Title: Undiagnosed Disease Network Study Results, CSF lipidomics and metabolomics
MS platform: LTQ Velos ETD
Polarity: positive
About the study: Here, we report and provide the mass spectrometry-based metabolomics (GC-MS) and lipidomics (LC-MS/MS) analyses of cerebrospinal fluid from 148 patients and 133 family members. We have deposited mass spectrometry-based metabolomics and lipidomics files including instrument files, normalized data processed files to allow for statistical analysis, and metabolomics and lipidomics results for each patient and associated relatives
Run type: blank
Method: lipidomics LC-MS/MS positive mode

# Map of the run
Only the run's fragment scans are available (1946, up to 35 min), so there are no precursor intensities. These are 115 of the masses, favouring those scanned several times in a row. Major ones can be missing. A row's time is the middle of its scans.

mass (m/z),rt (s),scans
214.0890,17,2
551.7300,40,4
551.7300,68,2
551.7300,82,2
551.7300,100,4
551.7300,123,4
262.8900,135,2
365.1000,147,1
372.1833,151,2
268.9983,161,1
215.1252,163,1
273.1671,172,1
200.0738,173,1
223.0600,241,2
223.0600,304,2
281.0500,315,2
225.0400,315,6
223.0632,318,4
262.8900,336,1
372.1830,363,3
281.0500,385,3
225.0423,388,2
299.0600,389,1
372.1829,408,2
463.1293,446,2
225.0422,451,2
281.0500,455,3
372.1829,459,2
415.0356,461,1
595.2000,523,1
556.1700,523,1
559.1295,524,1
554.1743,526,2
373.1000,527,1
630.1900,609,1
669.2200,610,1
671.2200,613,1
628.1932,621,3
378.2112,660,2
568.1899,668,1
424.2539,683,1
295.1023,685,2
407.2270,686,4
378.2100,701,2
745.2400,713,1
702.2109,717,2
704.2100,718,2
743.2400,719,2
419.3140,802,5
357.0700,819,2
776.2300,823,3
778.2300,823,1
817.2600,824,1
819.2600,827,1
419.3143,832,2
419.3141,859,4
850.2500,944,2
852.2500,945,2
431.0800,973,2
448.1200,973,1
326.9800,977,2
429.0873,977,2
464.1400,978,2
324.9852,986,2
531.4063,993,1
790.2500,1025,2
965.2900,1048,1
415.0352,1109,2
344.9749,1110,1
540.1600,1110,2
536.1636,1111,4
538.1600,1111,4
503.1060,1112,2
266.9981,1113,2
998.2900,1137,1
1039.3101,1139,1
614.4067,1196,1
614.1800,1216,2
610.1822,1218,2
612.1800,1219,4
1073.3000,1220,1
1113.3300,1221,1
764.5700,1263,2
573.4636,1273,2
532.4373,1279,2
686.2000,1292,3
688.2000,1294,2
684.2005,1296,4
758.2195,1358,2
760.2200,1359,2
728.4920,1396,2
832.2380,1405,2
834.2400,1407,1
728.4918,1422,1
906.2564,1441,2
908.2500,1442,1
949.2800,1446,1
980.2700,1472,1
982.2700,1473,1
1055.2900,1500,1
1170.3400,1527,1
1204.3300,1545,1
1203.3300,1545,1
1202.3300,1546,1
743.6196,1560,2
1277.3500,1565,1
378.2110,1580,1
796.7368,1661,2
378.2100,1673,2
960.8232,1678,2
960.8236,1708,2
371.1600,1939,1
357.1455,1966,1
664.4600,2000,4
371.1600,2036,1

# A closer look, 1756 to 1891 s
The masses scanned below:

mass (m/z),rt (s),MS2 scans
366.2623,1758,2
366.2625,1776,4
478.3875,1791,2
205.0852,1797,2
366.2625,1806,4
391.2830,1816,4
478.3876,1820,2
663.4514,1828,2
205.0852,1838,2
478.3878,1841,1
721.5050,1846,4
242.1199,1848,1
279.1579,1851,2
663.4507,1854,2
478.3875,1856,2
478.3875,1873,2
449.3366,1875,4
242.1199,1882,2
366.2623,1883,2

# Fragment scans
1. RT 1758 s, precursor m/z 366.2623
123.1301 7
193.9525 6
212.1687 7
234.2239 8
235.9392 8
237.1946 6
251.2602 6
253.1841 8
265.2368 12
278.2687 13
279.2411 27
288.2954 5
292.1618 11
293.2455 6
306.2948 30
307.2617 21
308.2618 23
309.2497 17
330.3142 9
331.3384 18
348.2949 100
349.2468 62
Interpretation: Ion formula probably C21H36NO4+. This scan alone may not settle the call. Some main peaks are unassigned, so the spectrum may be mixed.

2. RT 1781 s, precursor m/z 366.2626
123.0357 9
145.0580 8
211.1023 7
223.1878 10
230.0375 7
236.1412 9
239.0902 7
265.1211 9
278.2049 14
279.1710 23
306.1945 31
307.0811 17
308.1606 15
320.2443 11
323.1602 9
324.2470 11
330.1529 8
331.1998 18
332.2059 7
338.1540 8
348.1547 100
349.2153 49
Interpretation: Ion formula probably C21H36NO4+. This scan alone may not settle the call. Some main peaks are unassigned, so the spectrum may be mixed.

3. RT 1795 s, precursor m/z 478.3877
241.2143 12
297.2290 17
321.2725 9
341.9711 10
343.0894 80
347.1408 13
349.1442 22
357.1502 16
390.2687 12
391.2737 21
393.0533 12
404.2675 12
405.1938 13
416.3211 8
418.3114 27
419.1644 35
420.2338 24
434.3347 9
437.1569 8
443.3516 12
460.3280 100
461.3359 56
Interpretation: Ion formula probably C29H52NO4+. This scan alone may not settle the call. Some main peaks are unassigned, so the spectrum may be mixed.

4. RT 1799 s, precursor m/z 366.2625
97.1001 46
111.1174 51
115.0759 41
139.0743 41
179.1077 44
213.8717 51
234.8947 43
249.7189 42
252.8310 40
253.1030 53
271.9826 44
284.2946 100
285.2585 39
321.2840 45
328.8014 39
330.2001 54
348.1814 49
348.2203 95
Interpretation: Ion formula probably C21H36NO4+. This scan alone may not settle the call.

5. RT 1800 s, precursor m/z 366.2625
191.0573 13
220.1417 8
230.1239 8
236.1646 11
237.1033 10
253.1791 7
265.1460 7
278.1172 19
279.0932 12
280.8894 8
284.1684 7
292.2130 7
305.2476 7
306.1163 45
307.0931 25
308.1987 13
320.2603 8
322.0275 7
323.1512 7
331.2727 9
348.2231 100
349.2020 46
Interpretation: Ion formula probably C21H36NO4+. This scan alone may not settle the call. Some main peaks are unassigned, so the spectrum may be mixed.

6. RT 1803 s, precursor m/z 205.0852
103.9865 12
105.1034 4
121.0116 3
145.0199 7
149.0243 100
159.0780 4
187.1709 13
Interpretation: Ion C12H13O3+, likely [M+H]+ of C12H12O3; structure open.
Peak formulas, by exact mass:
  149.0243 = C8H5O3+ loss of C4H8
Possible structures for C12H14O4 [M+H-H2O]+ (probability):
  Monobutyl phthalate, CCCCOC(=O)c1ccccc1C(=O)O, p=0.10
  something else, p=0.90

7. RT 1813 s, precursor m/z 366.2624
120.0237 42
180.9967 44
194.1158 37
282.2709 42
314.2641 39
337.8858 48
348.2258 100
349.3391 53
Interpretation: Ion formula probably C21H36NO4+. This scan alone may not settle the call.

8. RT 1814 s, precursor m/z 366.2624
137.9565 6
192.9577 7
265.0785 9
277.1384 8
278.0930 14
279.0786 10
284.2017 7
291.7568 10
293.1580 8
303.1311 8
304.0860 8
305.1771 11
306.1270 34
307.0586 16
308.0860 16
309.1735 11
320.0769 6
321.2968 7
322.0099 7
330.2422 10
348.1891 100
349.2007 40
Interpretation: Ion formula probably C21H36NO4+. This scan alone may not settle the call. Some main peaks are unassigned, so the spectrum may be mixed.

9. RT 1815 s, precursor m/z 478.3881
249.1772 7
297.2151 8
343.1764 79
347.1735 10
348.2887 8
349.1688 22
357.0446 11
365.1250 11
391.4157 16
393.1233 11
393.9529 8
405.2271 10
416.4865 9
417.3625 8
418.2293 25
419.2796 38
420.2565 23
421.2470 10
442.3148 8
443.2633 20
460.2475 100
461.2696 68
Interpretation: Ion formula probably C29H52NO4+. This scan alone may not settle the call. Some main peaks are unassigned, so the spectrum may be mixed.

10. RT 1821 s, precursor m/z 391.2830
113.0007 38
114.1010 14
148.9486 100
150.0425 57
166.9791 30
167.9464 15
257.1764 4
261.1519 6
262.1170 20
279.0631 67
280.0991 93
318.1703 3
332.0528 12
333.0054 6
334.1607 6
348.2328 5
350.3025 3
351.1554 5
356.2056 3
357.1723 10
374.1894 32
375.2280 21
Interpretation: Ion formula probably C24H39O4+. This scan alone may not settle the call. Some main peaks are unassigned, so the spectrum may be mixed.

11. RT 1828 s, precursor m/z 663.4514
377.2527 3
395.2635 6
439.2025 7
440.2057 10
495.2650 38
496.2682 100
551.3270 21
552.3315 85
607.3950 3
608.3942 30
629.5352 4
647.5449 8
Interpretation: Composition C42H64O4P+; not identified further. Class: Organic phosphoric acids and derivatives.
Peak formulas, by exact mass:
  439.2025 = C26H32O4P+
  495.2650 = C30H40O4P+ loss of C12H24
  551.3270 = C34H48O4P+ loss of C8H16

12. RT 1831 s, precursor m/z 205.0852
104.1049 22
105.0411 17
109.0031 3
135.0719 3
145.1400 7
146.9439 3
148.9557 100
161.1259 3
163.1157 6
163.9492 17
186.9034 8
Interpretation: Ion formula probably C12H13O3+. This scan alone may not settle the call. Some main peaks are unassigned, so the spectrum may be mixed.

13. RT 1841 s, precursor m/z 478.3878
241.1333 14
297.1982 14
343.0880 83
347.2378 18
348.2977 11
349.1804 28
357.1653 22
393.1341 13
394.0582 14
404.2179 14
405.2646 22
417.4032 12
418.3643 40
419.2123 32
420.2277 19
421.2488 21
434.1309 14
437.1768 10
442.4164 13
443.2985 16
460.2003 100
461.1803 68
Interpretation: Ion formula probably C29H52NO4+. This scan alone may not settle the call. Some main peaks are unassigned, so the spectrum may be mixed.

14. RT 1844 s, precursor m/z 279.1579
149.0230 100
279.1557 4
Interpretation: Ion formula probably C16H23O4+. Class: Benzene and substituted derivatives.
Peak formulas, by exact mass:
  149.0230 = C8H5O3+ loss of C8H18O

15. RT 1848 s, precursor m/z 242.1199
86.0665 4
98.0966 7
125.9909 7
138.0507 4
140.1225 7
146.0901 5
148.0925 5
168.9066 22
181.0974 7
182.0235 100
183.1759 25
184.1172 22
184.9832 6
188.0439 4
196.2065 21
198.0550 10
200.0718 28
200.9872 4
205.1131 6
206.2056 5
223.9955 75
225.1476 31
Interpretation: Losses from the precursor: C3H6 to 200.0718. Fragments with one fitting formula: 98.0966 C6H12N+. Formula: undetermined. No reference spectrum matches.

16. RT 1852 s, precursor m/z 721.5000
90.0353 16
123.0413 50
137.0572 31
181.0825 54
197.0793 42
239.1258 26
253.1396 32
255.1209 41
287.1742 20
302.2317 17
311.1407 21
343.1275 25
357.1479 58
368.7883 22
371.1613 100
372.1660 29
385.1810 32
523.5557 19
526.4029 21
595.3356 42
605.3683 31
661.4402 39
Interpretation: Tentative formulas, best first: C40H69N2O9+ 0.17. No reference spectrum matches.

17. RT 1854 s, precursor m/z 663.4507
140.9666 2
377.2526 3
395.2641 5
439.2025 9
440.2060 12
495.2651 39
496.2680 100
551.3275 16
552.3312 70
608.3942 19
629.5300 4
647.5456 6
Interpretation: Composition C42H64O4P+; not identified further.

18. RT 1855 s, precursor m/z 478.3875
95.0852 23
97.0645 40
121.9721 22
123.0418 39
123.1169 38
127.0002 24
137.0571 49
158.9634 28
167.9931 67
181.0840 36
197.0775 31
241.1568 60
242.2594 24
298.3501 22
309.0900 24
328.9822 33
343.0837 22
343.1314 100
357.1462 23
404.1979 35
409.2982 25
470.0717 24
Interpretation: Ion formula probably C29H52NO4+. This scan alone may not settle the call.

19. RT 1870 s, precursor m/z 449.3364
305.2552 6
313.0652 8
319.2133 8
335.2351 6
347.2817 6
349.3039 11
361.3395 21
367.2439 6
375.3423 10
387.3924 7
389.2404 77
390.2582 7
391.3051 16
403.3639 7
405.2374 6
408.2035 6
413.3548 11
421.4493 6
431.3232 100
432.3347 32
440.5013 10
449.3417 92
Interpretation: Ion formula probably C26H45N2O4+.
Peak formulas, by exact mass:
  349.3039 = C18H41N2O4+ loss of C8H4
  431.3232 = C26H43N2O3+ loss of H2O
  449.3417 = C26H45N2O4+ precursor

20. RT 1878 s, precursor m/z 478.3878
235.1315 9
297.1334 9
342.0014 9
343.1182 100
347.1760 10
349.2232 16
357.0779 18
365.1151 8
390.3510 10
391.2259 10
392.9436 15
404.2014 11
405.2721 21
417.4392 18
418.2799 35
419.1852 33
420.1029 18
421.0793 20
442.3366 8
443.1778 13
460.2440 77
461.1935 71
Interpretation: Ion formula probably C29H52NO4+. This scan alone may not settle the call. Some main peaks are unassigned, so the spectrum may be mixed.

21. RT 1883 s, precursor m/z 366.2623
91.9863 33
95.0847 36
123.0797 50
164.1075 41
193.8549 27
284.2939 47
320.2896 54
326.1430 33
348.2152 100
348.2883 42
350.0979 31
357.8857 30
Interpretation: Ion formula probably C21H36NO4+. This scan alone may not settle the call.

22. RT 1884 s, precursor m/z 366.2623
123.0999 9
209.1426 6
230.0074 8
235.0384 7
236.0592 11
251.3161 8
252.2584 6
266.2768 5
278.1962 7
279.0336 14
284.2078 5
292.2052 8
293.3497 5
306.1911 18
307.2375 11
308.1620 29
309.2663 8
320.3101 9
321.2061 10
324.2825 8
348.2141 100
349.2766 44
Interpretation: Ion formula probably C21H36NO4+. This scan alone may not settle the call. Some main peaks are unassigned, so the spectrum may be mixed.

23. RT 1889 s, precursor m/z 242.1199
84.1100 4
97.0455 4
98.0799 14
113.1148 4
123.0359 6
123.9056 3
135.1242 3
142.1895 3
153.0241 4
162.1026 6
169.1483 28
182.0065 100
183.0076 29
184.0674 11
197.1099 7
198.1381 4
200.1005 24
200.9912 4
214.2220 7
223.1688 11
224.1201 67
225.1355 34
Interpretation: Ion formula probably C12H20NO2S+. This scan alone may not settle the call. Some main peaks are unassigned, so the spectrum may be mixed.

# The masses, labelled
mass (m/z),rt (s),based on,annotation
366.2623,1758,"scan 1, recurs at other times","tentatively C21H36NO4+ (the spectrum may be mixed) (perhaps background, or a peak's tail)"
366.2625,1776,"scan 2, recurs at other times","tentatively C21H36NO4+ (the spectrum may be mixed) (perhaps background, or a peak's tail)"
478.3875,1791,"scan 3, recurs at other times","tentatively C29H52NO4+ (the spectrum may be mixed) (perhaps background, or a peak's tail)"
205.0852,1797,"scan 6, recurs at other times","probably C12H12O3 [M+H]+ (perhaps background, or a peak's tail)"
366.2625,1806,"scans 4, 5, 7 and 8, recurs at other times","tentatively C21H36NO4+ (perhaps background, or a peak's tail)"
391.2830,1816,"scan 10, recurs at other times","tentatively C24H39O4+ (the spectrum may be mixed) (perhaps background, or a peak's tail)"
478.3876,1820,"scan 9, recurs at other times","tentatively C29H52NO4+ (the spectrum may be mixed) (perhaps background, or a peak's tail)"
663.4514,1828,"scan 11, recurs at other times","C42H64O4P+ (perhaps background, or a peak's tail)"
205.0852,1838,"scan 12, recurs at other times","tentatively C12H13O3+ (the spectrum may be mixed) (perhaps background, or a peak's tail)"
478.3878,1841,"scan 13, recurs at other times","tentatively C29H52NO4+ (the spectrum may be mixed) (perhaps background, or a peak's tail)"
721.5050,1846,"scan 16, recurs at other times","unassigned (perhaps background, or a peak's tail)"
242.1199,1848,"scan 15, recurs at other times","unassigned (perhaps background, or a peak's tail)"
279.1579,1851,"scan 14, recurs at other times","tentatively C16H23O4+ (perhaps background, or a peak's tail)"
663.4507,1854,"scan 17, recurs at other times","probably C42H64O4P+ (perhaps background, or a peak's tail)"
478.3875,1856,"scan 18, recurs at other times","tentatively C29H52NO4+ (perhaps background, or a peak's tail)"
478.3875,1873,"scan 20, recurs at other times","tentatively C29H52NO4+ (the spectrum may be mixed) (perhaps background, or a peak's tail)"
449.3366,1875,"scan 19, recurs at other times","tentatively C26H45N2O4+ (perhaps background, or a peak's tail)"
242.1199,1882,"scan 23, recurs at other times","tentatively C12H20NO2S+ (the spectrum may be mixed) (perhaps background, or a peak's tail)"
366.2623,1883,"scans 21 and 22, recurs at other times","tentatively C21H36NO4+ (perhaps background, or a peak's tail)"